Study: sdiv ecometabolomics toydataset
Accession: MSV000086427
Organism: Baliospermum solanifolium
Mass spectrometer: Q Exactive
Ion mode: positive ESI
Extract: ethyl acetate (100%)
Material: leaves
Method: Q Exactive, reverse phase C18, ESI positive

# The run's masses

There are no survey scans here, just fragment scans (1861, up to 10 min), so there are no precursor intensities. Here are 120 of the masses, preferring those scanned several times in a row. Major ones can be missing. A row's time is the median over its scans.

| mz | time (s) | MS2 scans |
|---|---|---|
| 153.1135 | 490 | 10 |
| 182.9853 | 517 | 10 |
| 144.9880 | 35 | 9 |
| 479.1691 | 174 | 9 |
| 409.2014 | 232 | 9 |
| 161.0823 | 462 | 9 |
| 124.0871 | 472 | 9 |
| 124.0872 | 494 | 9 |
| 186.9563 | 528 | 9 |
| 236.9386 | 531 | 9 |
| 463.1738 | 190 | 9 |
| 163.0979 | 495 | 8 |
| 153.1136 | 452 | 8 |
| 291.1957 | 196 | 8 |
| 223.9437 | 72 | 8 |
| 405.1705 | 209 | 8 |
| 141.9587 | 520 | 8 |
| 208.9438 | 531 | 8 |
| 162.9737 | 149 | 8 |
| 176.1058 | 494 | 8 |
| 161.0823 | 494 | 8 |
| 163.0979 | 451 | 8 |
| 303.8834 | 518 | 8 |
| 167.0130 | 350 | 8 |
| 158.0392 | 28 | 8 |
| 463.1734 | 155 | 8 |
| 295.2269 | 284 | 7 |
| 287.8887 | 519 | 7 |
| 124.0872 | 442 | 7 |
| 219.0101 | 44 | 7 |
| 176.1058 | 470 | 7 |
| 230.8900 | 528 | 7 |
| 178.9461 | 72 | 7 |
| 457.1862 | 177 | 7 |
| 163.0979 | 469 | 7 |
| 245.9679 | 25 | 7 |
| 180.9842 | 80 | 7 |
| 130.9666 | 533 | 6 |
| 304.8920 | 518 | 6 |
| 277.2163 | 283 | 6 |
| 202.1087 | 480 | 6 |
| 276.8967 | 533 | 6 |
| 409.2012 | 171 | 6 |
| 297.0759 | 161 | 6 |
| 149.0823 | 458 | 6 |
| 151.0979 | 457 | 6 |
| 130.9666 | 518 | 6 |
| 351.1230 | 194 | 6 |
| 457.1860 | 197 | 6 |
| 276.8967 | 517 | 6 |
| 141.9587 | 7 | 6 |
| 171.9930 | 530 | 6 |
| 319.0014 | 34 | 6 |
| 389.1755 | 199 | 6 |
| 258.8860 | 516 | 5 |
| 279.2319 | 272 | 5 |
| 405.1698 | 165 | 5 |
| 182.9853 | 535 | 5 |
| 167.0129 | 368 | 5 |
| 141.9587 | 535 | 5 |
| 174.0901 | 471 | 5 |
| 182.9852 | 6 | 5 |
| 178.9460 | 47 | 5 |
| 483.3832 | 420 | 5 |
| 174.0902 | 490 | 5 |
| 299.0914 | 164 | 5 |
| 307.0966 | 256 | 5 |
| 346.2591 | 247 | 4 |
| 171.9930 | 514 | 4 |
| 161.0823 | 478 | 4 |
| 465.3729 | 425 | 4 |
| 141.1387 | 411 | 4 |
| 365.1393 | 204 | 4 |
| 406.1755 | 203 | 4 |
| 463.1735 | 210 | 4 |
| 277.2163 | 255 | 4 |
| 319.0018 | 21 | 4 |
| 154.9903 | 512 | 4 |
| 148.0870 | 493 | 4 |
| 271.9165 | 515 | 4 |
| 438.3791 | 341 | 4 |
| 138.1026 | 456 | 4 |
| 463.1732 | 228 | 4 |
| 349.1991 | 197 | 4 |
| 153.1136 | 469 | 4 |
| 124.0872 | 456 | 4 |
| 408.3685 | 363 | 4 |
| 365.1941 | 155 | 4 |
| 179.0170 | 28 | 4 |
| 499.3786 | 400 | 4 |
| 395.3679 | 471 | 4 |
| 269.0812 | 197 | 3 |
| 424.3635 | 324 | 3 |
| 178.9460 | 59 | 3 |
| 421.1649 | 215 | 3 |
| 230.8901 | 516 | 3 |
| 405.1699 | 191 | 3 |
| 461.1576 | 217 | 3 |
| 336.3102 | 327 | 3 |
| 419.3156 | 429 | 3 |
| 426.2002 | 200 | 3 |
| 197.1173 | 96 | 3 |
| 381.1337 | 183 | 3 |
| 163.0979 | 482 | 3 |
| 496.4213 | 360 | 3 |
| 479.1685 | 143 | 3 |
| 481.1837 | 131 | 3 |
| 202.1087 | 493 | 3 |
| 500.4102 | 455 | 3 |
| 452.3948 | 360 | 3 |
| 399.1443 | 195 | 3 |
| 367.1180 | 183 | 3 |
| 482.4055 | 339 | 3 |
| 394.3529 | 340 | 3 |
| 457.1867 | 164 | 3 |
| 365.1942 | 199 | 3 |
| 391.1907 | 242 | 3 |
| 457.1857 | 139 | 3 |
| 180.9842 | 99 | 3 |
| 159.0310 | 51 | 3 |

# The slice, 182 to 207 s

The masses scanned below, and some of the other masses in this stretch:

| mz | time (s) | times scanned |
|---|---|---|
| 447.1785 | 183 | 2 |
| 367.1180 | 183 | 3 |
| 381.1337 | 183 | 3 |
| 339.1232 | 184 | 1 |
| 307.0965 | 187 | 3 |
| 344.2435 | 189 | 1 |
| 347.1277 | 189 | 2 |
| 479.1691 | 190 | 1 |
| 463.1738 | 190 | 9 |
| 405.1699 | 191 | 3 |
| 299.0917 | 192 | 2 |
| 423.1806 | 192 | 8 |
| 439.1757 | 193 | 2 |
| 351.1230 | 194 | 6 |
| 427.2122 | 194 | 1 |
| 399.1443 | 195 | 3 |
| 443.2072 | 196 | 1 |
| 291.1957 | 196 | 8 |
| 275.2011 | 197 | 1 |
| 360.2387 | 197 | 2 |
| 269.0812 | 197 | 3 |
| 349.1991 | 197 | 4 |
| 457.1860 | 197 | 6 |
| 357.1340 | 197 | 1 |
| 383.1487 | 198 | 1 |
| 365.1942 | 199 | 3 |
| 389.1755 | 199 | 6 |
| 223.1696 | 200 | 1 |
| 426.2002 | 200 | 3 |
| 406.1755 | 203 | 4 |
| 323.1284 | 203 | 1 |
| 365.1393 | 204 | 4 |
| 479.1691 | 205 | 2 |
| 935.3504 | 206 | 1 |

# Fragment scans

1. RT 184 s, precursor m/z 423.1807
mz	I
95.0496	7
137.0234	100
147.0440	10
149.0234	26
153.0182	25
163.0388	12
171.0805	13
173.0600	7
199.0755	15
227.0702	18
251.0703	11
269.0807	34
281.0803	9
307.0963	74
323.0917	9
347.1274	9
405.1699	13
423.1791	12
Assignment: The ion is C25H27O6+. (p = 0.92). Class: Flavonoids. This scan alone may not settle the call.
Peak assignments:
  m/z 423.1791 C25H27O6+ (precursor)
  m/z 405.1699 C25H25O5+ loss of H2O
  m/z 323.0917 C19H15O5+ loss of C6H12O
  m/z 269.0807 C16H13O4+ loss of C9H14O2
  m/z 251.0703 C16H11O3+ loss of C9H16O3
  m/z 227.0702 C14H11O3+ loss of C11H16O3
  m/z 199.0755 C13H11O2+
  m/z 173.0600 C11H9O2+
  m/z 171.0805 C12H11O+
  m/z 163.0388 C9H7O3+
  m/z 153.0182 C7H5O4+
  m/z 149.0234 C8H5O3+
  m/z 147.0440 C9H7O2+
  m/z 137.0234 C7H5O3+
  m/z 95.0496 C6H7O+

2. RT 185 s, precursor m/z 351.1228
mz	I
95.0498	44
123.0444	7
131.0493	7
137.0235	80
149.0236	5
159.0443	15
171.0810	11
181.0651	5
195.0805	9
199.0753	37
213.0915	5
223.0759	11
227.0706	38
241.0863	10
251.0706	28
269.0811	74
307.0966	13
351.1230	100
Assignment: The ion is C21H19O5+. (p = 0.99).
Peak assignments:
  m/z 351.1230 C21H19O5+ (precursor)
  m/z 307.0966 C19H15O4+ loss of C2H4O
  m/z 269.0811 C16H13O4+ loss of C5H6O
  m/z 251.0706 C16H11O3+ loss of C5H8O2
  m/z 241.0863 C15H13O3+ loss of C6H6O2
  m/z 227.0706 C14H11O3+ loss of C7H8O2
  m/z 223.0759 C15H11O2+ loss of C6H8O3
  m/z 213.0915 C14H13O2+ loss of C7H6O3
  m/z 199.0753 C13H11O2+ loss of C8H8O3
  m/z 195.0805 C14H11O+ loss of C7H8O4
  m/z 181.0651 C13H9O+ loss of C8H10O4
  m/z 171.0810 C12H11O+ loss of C9H8O4
  m/z 159.0443 C10H7O2+ loss of C11H12O3
  m/z 149.0236 C8H5O3+
  m/z 137.0235 C7H5O3+
  m/z 131.0493 C9H7O+
  m/z 123.0444 C7H7O2+
  m/z 95.0498 C6H7O+

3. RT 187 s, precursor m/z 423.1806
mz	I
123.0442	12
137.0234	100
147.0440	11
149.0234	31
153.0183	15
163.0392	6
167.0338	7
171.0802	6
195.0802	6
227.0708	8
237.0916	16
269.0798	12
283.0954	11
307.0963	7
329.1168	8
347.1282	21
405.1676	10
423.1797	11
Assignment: The ion is C25H27O6+. (p = 0.95). Class: Flavonoids. This scan alone may not settle the call.
Peak assignments:
  m/z 423.1797 C25H27O6+ (precursor)
  m/z 347.1282 C22H19O4+ loss of C3H8O2
  m/z 237.0916 C16H13O2+ loss of C9H14O4
  m/z 227.0708 C14H11O3+ loss of C11H16O3
  m/z 195.0802 C14H11O+
  m/z 171.0802 C12H11O+
  m/z 167.0338 C8H7O4+
  m/z 163.0392 C9H7O3+
  m/z 153.0183 C7H5O4+
  m/z 149.0234 C8H5O3+
  m/z 147.0440 C9H7O2+
  m/z 137.0234 C7H5O3+
  m/z 123.0442 C7H7O2+

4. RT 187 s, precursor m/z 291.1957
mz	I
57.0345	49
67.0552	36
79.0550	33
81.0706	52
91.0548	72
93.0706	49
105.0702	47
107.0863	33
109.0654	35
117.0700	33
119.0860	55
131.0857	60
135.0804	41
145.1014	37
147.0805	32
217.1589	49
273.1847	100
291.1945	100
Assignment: By mass alone: 145.1014 C11H13+, 131.0857 C10H11+, 119.0860 C9H11+, 117.0700 C9H9+, 109.0654 C7H9O+, 107.0863 C8H11+, 105.0702 C8H9+, 93.0706 C7H9+, 91.0548 C7H7+, 81.0706 C6H9+, 79.0550 C6H7+. Commonly read as 91.0548 (benzyl or tropylium), though other structures fit.

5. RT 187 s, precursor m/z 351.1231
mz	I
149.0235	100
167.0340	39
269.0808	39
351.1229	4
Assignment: Tentative composition C21H19O5+. (p = 0.73).
Peak assignments:
  m/z 351.1229 C21H19O5+ (precursor)
  m/z 269.0808 C16H13O4+ loss of C5H6O
  m/z 167.0340 C8H7O4+ loss of C13H12O
  m/z 149.0235 C8H5O3+

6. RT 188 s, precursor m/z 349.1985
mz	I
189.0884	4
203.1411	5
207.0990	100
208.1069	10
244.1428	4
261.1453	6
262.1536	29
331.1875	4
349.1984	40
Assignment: Ion C18H30NaO5+, likely [M+Na]+ of C18H30O5; structure open. (p = 0.93).
Peak assignments:
  m/z 349.1984 C18H30NaO5+ (precursor)
  m/z 207.0990 C10H16NaO3+ loss of C8H14O2
  m/z 203.1411 C12H20NaO+ loss of C6H10O4

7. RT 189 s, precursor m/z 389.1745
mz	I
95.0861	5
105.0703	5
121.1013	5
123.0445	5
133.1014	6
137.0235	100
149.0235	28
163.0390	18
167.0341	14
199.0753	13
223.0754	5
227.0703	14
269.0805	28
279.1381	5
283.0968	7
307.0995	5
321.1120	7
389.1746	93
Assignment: Tentative composition C25H25O4+. (p = 0.53).
Peak assignments:
  m/z 389.1746 C25H25O4+ (precursor)
  m/z 321.1120 C20H17O4+ loss of C5H8
  m/z 283.0968 C17H15O4+ loss of C8H10
  m/z 279.1381 C19H19O2+ loss of C6H6O2
  m/z 227.0703 C14H11O3+ loss of C11H14O
  m/z 223.0754 C15H11O2+ loss of C10H14O2
  m/z 199.0753 C13H11O2+ loss of C12H14O2
  m/z 167.0341 C8H7O4+
  m/z 163.0390 C9H7O3+
  m/z 149.0235 C8H5O3+
  m/z 137.0235 C7H5O3+
  m/z 133.1014 C10H13+
  m/z 123.0445 C7H7O2+
  m/z 121.1013 C9H13+
  m/z 105.0703 C8H9+
  m/z 95.0861 C7H11+

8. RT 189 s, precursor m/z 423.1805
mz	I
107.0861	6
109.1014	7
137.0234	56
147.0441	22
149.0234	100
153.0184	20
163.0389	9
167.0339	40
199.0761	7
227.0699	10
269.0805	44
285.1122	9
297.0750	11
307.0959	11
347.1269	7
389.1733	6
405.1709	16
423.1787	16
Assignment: The ion is C25H27O6+. May be an in-source fragment. (p = 1.00).
Peak assignments:
  m/z 423.1787 C25H27O6+ (precursor)
  m/z 405.1709 C25H25O5+ loss of H2O
  m/z 285.1122 C17H17O4+ loss of C8H10O2
  m/z 199.0761 C13H11O2+
  m/z 167.0339 C8H7O4+
  m/z 163.0389 C9H7O3+
  m/z 153.0184 C7H5O4+
  m/z 149.0234 C8H5O3+
  m/z 147.0441 C9H7O2+
  m/z 137.0234 C7H5O3+
  m/z 109.1014 C8H13+
  m/z 107.0861 C8H11+

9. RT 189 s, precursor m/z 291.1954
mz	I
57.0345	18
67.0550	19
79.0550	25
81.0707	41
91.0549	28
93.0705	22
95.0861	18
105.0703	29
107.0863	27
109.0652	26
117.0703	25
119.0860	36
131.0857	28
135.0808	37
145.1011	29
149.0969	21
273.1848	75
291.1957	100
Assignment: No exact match. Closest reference: FA 18:2;O3 ([M+H-2H2O]+ 293.2111), shifted by -2.0157 (-H2). Ion formula C18H27O3+. The link is tentative.
Peak assignments:
  m/z 291.1957 C18H27O3+ (precursor)
  m/z 273.1848 C18H25O2+ loss of H2O
  m/z 149.0969 C10H13O+ loss of C8H14O2
  m/z 145.1011 C11H13+ loss of C7H14O3
  m/z 135.0808 C9H11O+ loss of C9H16O2
  m/z 131.0857 C10H11+ loss of C8H16O3
  m/z 119.0860 C9H11+ loss of C9H16O3
  m/z 117.0703 C9H9+ loss of C9H18O3
  m/z 109.0652 C7H9O+ loss of C11H18O2
  m/z 107.0863 C8H11+ loss of C10H16O3
  m/z 105.0703 C8H9+ loss of C10H18O3
  m/z 95.0861 C7H11+ loss of C11H16O3
  m/z 93.0705 C7H9+ loss of C11H18O3
  m/z 91.0549 C7H7+
  m/z 81.0707 C6H9+
  m/z 79.0550 C6H7+
  m/z 67.0550 C5H7+

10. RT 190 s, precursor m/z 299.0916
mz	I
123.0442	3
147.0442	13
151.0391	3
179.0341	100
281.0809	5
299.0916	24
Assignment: Level 3: related to the [M+H]+ ion of 2',4-Dihydroxychalcone, O=C(C=Cc1ccc(O)cc1)c1ccccc1O, with +C2H2O2 (+58.0055 Da). That gives C17H14O5 ([M+H]+). The link is tentative.
Peak assignments:
  m/z 299.0916 C17H15O5+ (precursor)
  m/z 281.0809 C17H13O4+ loss of H2O
  m/z 179.0341 C9H7O4+ loss of C8H8O
  m/z 151.0391 C8H7O3+ loss of C9H8O2
  m/z 147.0442 C9H7O2+ loss of C8H8O3
  m/z 123.0442 C7H7O2+ loss of C10H8O3

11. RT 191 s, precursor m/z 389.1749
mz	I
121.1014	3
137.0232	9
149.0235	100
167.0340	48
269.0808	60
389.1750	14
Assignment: Tentative composition C25H25O4+. (p = 0.78).
Peak assignments:
  m/z 389.1750 C25H25O4+ (precursor)
  m/z 269.0808 C16H13O4+ loss of C9H12
  m/z 167.0340 C8H7O4+
  m/z 149.0235 C8H5O3+
  m/z 137.0232 C7H5O3+

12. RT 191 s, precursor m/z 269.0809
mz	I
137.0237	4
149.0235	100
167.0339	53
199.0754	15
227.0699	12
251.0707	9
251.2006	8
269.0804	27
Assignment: The ion is C16H13O4+. (p = 1.00).
Peak assignments:
  m/z 269.0804 C16H13O4+ (precursor)
  m/z 251.0707 C16H11O3+ loss of H2O
  m/z 199.0754 C13H11O2+ loss of C3H2O2
  m/z 167.0339 C8H7O4+ loss of C8H6
  m/z 149.0235 C8H5O3+ loss of C8H8O

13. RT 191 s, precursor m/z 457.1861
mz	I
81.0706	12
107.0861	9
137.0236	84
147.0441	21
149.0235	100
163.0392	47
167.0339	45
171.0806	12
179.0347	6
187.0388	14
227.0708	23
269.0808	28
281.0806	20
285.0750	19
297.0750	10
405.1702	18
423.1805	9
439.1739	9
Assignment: Ion C25H29O8+, likely [M+H]+ of C25H28O8; structure open. (p = 0.84).
Peak assignments:
  m/z 269.0808 C16H13O4+ loss of C9H16O4
  m/z 227.0708 C14H11O3+
  m/z 187.0388 C11H7O3+
  m/z 179.0347 C9H7O4+
  m/z 171.0806 C12H11O+
  m/z 167.0339 C8H7O4+
  m/z 163.0392 C9H7O3+
  m/z 149.0235 C8H5O3+
  m/z 147.0441 C9H7O2+
  m/z 137.0236 C7H5O3+
  m/z 107.0861 C8H11+
  m/z 81.0706 C6H9+

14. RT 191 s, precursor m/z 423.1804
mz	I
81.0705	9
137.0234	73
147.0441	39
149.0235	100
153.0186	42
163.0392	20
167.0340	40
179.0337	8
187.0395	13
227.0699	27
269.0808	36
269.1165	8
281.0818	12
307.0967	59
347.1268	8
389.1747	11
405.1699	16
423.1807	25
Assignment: The ion is C25H27O6+. May be an in-source fragment. (p = 1.00).
Peak assignments:
  m/z 423.1807 C25H27O6+ (precursor)
  m/z 405.1699 C25H25O5+ loss of H2O
  m/z 307.0967 C19H15O4+ loss of C6H12O2
  m/z 281.0818 C17H13O4+ loss of C8H14O2
  m/z 269.0808 C16H13O4+ loss of C9H14O2
  m/z 187.0395 C11H7O3+
  m/z 179.0337 C9H7O4+
  m/z 167.0340 C8H7O4+
  m/z 163.0392 C9H7O3+
  m/z 153.0186 C7H5O4+
  m/z 149.0235 C8H5O3+
  m/z 147.0441 C9H7O2+
  m/z 137.0234 C7H5O3+
  m/z 81.0705 C6H9+

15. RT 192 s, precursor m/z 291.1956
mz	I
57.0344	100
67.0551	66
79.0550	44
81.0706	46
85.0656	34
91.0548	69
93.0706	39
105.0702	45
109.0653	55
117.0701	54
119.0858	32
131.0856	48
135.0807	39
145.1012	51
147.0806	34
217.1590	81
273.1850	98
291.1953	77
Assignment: The ion is C18H27O3+. (p = 1.00).
Peak assignments:
  m/z 291.1953 C18H27O3+ (precursor)
  m/z 273.1850 C18H25O2+ loss of H2O
  m/z 217.1590 C15H21O+ loss of C3H6O2
  m/z 147.0806 C10H11O+ loss of C8H16O2
  m/z 145.1012 C11H13+ loss of C7H14O3
  m/z 135.0807 C9H11O+ loss of C9H16O2
  m/z 131.0856 C10H11+ loss of C8H16O3
  m/z 119.0858 C9H11+ loss of C9H16O3
  m/z 117.0701 C9H9+ loss of C9H18O3
  m/z 109.0653 C7H9O+ loss of C11H18O2
  m/z 105.0702 C8H9+ loss of C10H18O3
  m/z 93.0706 C7H9+ loss of C11H18O3
  m/z 91.0548 C7H7+
  m/z 85.0656 C5H9O+
  m/z 81.0706 C6H9+
  m/z 79.0550 C6H7+
  m/z 67.0551 C5H7+
  m/z 57.0344 C3H5O+

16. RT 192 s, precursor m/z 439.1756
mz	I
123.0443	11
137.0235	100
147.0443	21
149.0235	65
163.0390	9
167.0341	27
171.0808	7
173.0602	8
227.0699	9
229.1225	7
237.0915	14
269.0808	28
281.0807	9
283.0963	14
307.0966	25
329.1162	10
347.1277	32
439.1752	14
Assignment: Tentative composition C25H27O7+. (p = 0.76).
Peak assignments:
  m/z 439.1752 C25H27O7+ (precursor)
  m/z 347.1277 C22H19O4+ loss of C3H8O3
  m/z 307.0966 C19H15O4+ loss of C6H12O3
  m/z 269.0808 C16H13O4+ loss of C9H14O3
  m/z 237.0915 C16H13O2+
  m/z 229.1225 C15H17O2+
  m/z 173.0602 C11H9O2+
  m/z 171.0808 C12H11O+
  m/z 167.0341 C8H7O4+
  m/z 163.0390 C9H7O3+
  m/z 149.0235 C8H5O3+
  m/z 147.0443 C9H7O2+
  m/z 137.0235 C7H5O3+
  m/z 123.0443 C7H7O2+

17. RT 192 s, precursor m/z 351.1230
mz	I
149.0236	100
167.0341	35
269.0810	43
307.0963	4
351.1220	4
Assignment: Tentative composition C21H19O5+. (p = 0.73).
Peak assignments:
  m/z 351.1220 C21H19O5+ (precursor)
  m/z 269.0810 C16H13O4+ loss of C5H6O
  m/z 167.0341 C8H7O4+ loss of C13H12O
  m/z 149.0236 C8H5O3+

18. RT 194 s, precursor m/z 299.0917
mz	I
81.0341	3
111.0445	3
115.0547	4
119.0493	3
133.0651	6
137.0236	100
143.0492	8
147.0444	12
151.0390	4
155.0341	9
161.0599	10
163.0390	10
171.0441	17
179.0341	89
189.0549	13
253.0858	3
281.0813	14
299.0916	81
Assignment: The ion is C17H15O5+. (p = 1.00).
Peak assignments:
  m/z 299.0916 C17H15O5+ (precursor)
  m/z 281.0813 C17H13O4+ loss of H2O
  m/z 189.0549 C11H9O3+ loss of C6H6O2
  m/z 179.0341 C9H7O4+ loss of C8H8O
  m/z 171.0441 C11H7O2+ loss of C6H8O3
  m/z 163.0390 C9H7O3+ loss of C8H8O2
  m/z 161.0599 C10H9O2+ loss of C7H6O3
  m/z 155.0341 C7H7O4+ loss of C10H8O
  m/z 147.0444 C9H7O2+ loss of C8H8O3
  m/z 143.0492 C10H7O+ loss of C7H8O4
  m/z 137.0236 C7H5O3+ loss of C10H10O2
  m/z 133.0651 C9H9O+ loss of C8H6O4

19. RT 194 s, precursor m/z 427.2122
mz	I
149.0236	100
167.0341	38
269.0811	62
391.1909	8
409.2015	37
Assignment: The ion is C25H31O6+. (p = 1.00).
Peak assignments:
  m/z 409.2015 C25H29O5+ loss of H2O
  m/z 391.1909 C25H27O4+ loss of 2 H2O
  m/z 269.0811 C16H13O4+ loss of C9H18O2
  m/z 167.0341 C8H7O4+
  m/z 149.0236 C8H5O3+

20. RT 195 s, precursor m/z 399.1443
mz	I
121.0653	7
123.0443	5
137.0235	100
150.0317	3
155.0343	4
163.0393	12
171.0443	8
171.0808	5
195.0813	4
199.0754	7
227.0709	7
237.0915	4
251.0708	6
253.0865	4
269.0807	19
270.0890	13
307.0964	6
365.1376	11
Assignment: Tentative composition C22H23O7+. (p = 0.63).
Peak assignments:
  m/z 307.0964 C19H15O4+ loss of C3H8O3
  m/z 270.0890 C16H14O4+•
  m/z 269.0807 C16H13O4+ loss of C6H10O3
  m/z 251.0708 C16H11O3+ loss of C6H12O4
  m/z 227.0709 C14H11O3+ loss of C8H12O4
  m/z 199.0754 C13H11O2+
  m/z 195.0813 C14H11O+
  m/z 171.0808 C12H11O+
  m/z 171.0443 C11H7O2+
  m/z 163.0393 C9H7O3+
  m/z 155.0343 C7H7O4+
  m/z 137.0235 C7H5O3+
  m/z 123.0443 C7H7O2+
  m/z 121.0653 C8H9O+

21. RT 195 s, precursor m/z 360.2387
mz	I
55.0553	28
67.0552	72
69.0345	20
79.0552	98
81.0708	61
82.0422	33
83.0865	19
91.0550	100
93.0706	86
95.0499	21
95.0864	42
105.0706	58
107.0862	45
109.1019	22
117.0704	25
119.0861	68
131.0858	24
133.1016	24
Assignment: Ion C18H34NO6+, likely [M+NH4]+ of C18H30O6; structure open. (p = 0.97).
Peak assignments:
  m/z 133.1016 C10H13+
  m/z 131.0858 C10H11+
  m/z 119.0861 C9H11+
  m/z 117.0704 C9H9+
  m/z 109.1019 C8H13+
  m/z 107.0862 C8H11+
  m/z 105.0706 C8H9+
  m/z 95.0864 C7H11+
  m/z 95.0499 C6H7O+
  m/z 93.0706 C7H9+
  m/z 91.0550 C7H7+
  m/z 83.0865 C6H11+
  m/z 81.0708 C6H9+
  m/z 79.0552 C6H7+
  m/z 69.0345 C4H5O+
  m/z 67.0552 C5H7+
  m/z 55.0553 C4H7+

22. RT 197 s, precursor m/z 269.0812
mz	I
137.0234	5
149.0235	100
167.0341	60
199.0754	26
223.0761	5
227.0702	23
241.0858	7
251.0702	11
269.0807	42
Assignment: The ion is C16H13O4+. (p = 1.00).
Peak assignments:
  m/z 269.0807 C16H13O4+ (precursor)
  m/z 251.0702 C16H11O3+ loss of H2O
  m/z 241.0858 C15H13O3+ loss of CO
  m/z 227.0702 C14H11O3+ loss of C2H2O
  m/z 223.0761 C15H11O2+ loss of CH2O2
  m/z 199.0754 C13H11O2+ loss of C3H2O2
  m/z 167.0341 C8H7O4+ loss of C8H6
  m/z 149.0235 C8H5O3+ loss of C8H8O
  m/z 137.0234 C7H5O3+ loss of C9H8O

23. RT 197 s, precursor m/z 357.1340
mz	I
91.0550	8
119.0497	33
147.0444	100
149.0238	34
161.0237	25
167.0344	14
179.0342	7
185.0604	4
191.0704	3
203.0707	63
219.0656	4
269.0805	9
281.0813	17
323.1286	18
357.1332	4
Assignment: Ion C20H21O6+, likely [M+H]+ of C20H20O6; structure open. (p = 0.97).
Possible structures for C20H20O6 [M+H]+ (probability):
  CC(C)(OO)C1Cc2c(ccc(C(=O)C=Cc3ccc(O)cc3)c2O)O1 (in silico) 11%
  C=C(C)C(Cc1c(O)ccc(C(=O)C=Cc2ccc(O)cc2)c1O)OO (in silico) 5%
  something else 84%
Peak assignments:
  m/z 357.1332 C20H21O6+ (precursor)
  m/z 281.0813 C17H13O4+ loss of C3H8O2
  m/z 219.0656 C12H11O4+ loss of C8H10O2
  m/z 203.0707 C12H11O3+ loss of C8H10O3
  m/z 179.0342 C9H7O4+ loss of C11H14O2
  m/z 167.0344 C8H7O4+ loss of C12H14O2
  m/z 161.0237 C9H5O3+ loss of C11H16O3
  m/z 149.0238 C8H5O3+
  m/z 147.0444 C9H7O2+
  m/z 119.0497 C8H7O+
  m/z 91.0550 C7H7+

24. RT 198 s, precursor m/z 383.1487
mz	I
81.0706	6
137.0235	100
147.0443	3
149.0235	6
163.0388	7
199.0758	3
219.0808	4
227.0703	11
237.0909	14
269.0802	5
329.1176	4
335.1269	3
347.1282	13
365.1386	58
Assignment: Ion C22H23O6+, likely [M+H]+ of C22H22O6; structure open. (p = 0.91).
Peak assignments:
  m/z 365.1386 C22H21O5+ loss of H2O
  m/z 347.1282 C22H19O4+ loss of 2 H2O
  m/z 237.0909 C16H13O2+ loss of C6H10O4
  m/z 227.0703 C14H11O3+ loss of C8H12O3
  m/z 163.0388 C9H7O3+
  m/z 149.0235 C8H5O3+
  m/z 137.0235 C7H5O3+
  m/z 81.0706 C6H9+

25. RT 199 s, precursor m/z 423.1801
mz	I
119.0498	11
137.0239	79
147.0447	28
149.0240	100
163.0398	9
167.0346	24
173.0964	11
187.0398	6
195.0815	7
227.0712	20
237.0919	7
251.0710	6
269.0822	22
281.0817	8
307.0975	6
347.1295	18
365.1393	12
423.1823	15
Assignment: The ion is C25H27O6+. May be an in-source fragment. (p = 1.00).
Peak assignments:
  m/z 423.1823 C25H27O6+ (precursor)
  m/z 365.1393 C22H21O5+ loss of C3H6O
  m/z 347.1295 C22H19O4+ loss of C3H8O2
  m/z 307.0975 C19H15O4+ loss of C6H12O2
  m/z 281.0817 C17H13O4+ loss of C8H14O2
  m/z 269.0822 C16H13O4+ loss of C9H14O2
  m/z 251.0710 C16H11O3+ loss of C9H16O3
  m/z 237.0919 C16H13O2+ loss of C9H14O4
  m/z 227.0712 C14H11O3+ loss of C11H16O3
  m/z 195.0815 C14H11O+
  m/z 187.0398 C11H7O3+
  m/z 173.0964 C12H13O+
  m/z 167.0346 C8H7O4+
  m/z 163.0398 C9H7O3+
  m/z 149.0240 C8H5O3+
  m/z 147.0447 C9H7O2+
  m/z 137.0239 C7H5O3+
  m/z 119.0498 C8H7O+

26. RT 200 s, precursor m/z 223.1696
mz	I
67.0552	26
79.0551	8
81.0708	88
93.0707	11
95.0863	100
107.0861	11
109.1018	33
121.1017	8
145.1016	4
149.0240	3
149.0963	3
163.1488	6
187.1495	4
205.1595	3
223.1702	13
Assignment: The ion is C14H23O2+. (p = 1.00).
Peak assignments:
  m/z 223.1702 C14H23O2+ (precursor)
  m/z 163.1488 C12H19+ loss of C2H4O2
  m/z 121.1017 C9H13+ loss of C5H10O2
  m/z 109.1018 C8H13+ loss of C6H10O2
  m/z 107.0861 C8H11+ loss of C6H12O2
  m/z 95.0863 C7H11+ loss of C7H12O2
  m/z 93.0707 C7H9+ loss of C7H14O2
  m/z 81.0708 C6H9+ loss of C8H14O2
  m/z 79.0551 C6H7+ loss of C8H16O2
  m/z 67.0552 C5H7+ loss of C9H16O2

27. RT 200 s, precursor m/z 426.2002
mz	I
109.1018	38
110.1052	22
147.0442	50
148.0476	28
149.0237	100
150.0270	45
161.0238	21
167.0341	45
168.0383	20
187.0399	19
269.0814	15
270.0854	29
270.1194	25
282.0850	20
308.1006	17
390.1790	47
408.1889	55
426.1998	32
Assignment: The ion is C25H29O6+. The selected precursor is its M+1 isotope peak.

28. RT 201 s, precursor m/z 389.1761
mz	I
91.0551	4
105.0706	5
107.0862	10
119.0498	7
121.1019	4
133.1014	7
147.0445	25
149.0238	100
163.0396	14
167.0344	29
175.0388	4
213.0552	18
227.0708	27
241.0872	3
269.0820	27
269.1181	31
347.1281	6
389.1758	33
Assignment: Tentative composition C25H25O4+. (p = 0.78).
Peak assignments:
  m/z 389.1758 C25H25O4+ (precursor)
  m/z 347.1281 C22H19O4+ loss of C3H6
  m/z 269.1181 C17H17O3+ loss of C8H8O
  m/z 269.0820 C16H13O4+ loss of C9H12
  m/z 227.0708 C14H11O3+ loss of C11H14O
  m/z 213.0552 C13H9O3+ loss of C12H16O
  m/z 167.0344 C8H7O4+
  m/z 163.0396 C9H7O3+
  m/z 149.0238 C8H5O3+
  m/z 147.0445 C9H7O2+
  m/z 133.1014 C10H13+
  m/z 121.1019 C9H13+
  m/z 119.0498 C8H7O+
  m/z 107.0862 C8H11+
  m/z 105.0706 C8H9+
  m/z 91.0551 C7H7+

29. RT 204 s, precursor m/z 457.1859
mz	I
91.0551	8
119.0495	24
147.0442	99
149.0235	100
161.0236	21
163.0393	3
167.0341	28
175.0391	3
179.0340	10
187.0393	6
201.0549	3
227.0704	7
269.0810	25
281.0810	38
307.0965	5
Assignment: The ion is C25H29O8+. (p = 0.97).
Peak assignments:
  m/z 307.0965 C19H15O4+ loss of C6H14O4
  m/z 281.0810 C17H13O4+ loss of C8H16O4
  m/z 269.0810 C16H13O4+ loss of C9H16O4
  m/z 227.0704 C14H11O3+
  m/z 187.0393 C11H7O3+
  m/z 179.0340 C9H7O4+
  m/z 167.0341 C8H7O4+
  m/z 161.0236 C9H5O3+
  m/z 149.0235 C8H5O3+
  m/z 147.0442 C9H7O2+
  m/z 119.0495 C8H7O+
  m/z 91.0551 C7H7+

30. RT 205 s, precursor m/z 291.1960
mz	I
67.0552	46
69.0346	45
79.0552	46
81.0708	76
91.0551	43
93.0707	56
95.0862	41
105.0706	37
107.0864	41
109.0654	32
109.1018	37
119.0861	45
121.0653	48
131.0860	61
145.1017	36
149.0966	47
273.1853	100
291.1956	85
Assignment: The ion is C18H27O3+. (p = 1.00).
Peak assignments:
  m/z 291.1956 C18H27O3+ (precursor)
  m/z 273.1853 C18H25O2+ loss of H2O
  m/z 149.0966 C10H13O+ loss of C8H14O2
  m/z 145.1017 C11H13+ loss of C7H14O3
  m/z 131.0860 C10H11+ loss of C8H16O3
  m/z 121.0653 C8H9O+ loss of C10H18O2
  m/z 119.0861 C9H11+ loss of C9H16O3
  m/z 109.1018 C8H13+ loss of C10H14O3
  m/z 109.0654 C7H9O+ loss of C11H18O2
  m/z 107.0864 C8H11+ loss of C10H16O3
  m/z 105.0706 C8H9+ loss of C10H18O3
  m/z 95.0862 C7H11+ loss of C11H16O3
  m/z 93.0707 C7H9+ loss of C11H18O3
  m/z 91.0551 C7H7+
  m/z 81.0708 C6H9+
  m/z 79.0552 C6H7+
  m/z 69.0346 C4H5O+
  m/z 67.0552 C5H7+

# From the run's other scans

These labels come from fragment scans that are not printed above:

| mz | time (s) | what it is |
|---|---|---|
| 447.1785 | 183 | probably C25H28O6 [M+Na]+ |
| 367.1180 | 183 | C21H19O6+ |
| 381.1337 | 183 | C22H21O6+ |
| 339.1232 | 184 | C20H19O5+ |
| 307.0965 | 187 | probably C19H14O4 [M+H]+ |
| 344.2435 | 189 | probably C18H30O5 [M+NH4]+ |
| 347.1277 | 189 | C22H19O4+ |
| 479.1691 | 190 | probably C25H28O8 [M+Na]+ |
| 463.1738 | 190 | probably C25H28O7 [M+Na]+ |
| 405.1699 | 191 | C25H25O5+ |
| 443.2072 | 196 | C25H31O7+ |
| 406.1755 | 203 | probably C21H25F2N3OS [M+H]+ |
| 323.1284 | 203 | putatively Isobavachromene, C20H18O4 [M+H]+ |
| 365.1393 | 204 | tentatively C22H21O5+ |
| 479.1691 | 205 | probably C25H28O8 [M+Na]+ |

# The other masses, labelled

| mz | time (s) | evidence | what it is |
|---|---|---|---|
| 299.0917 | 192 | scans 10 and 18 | probably C17H14O5 [M+H]+ |
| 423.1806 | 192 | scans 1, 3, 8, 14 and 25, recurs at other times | probably C25H27O6+ (perhaps background, or a peak's tail) |
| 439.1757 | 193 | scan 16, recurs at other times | tentatively C25H27O7+ (perhaps background, or a peak's tail) |
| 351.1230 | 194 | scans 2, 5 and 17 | C21H19O5+ |
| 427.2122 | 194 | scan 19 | C25H31O6+ |
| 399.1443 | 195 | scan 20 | tentatively C22H23O7+ |
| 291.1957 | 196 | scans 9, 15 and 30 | C18H27O3+ |
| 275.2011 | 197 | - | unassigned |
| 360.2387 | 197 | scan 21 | probably C18H30O6 [M+NH4]+ |
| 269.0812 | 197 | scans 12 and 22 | C16H13O4+ |
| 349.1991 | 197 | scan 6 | probably C18H30O5 [M+Na]+ |
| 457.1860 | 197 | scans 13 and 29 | probably C25H28O8 [M+H]+ |
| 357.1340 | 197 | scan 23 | probably C20H20O6 [M+H]+ |
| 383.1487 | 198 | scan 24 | probably C22H22O6 [M+H]+ |
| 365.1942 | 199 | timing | probably [M+Na]+ of the molecule that gives 360.2387 (C18H30O6) |
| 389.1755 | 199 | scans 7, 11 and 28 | tentatively C25H25O4+ |
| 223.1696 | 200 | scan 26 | C14H23O2+ |
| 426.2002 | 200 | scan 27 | perhaps an isotope peak of C25H29O6+ |
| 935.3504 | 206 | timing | probably [2M+Na]+ of the molecule that gives 479.1691 (C25H28O8) |

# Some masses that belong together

- At 197 s, 2 masses probably come from one molecule, C18H30O6: 360.2387 [M+NH4]+ and 365.1942 [M+Na]+.
- At 205 s, 2 masses probably come from one molecule, C25H28O8: 479.1691 [M+Na]+ and 935.3504 [2M+Na]+.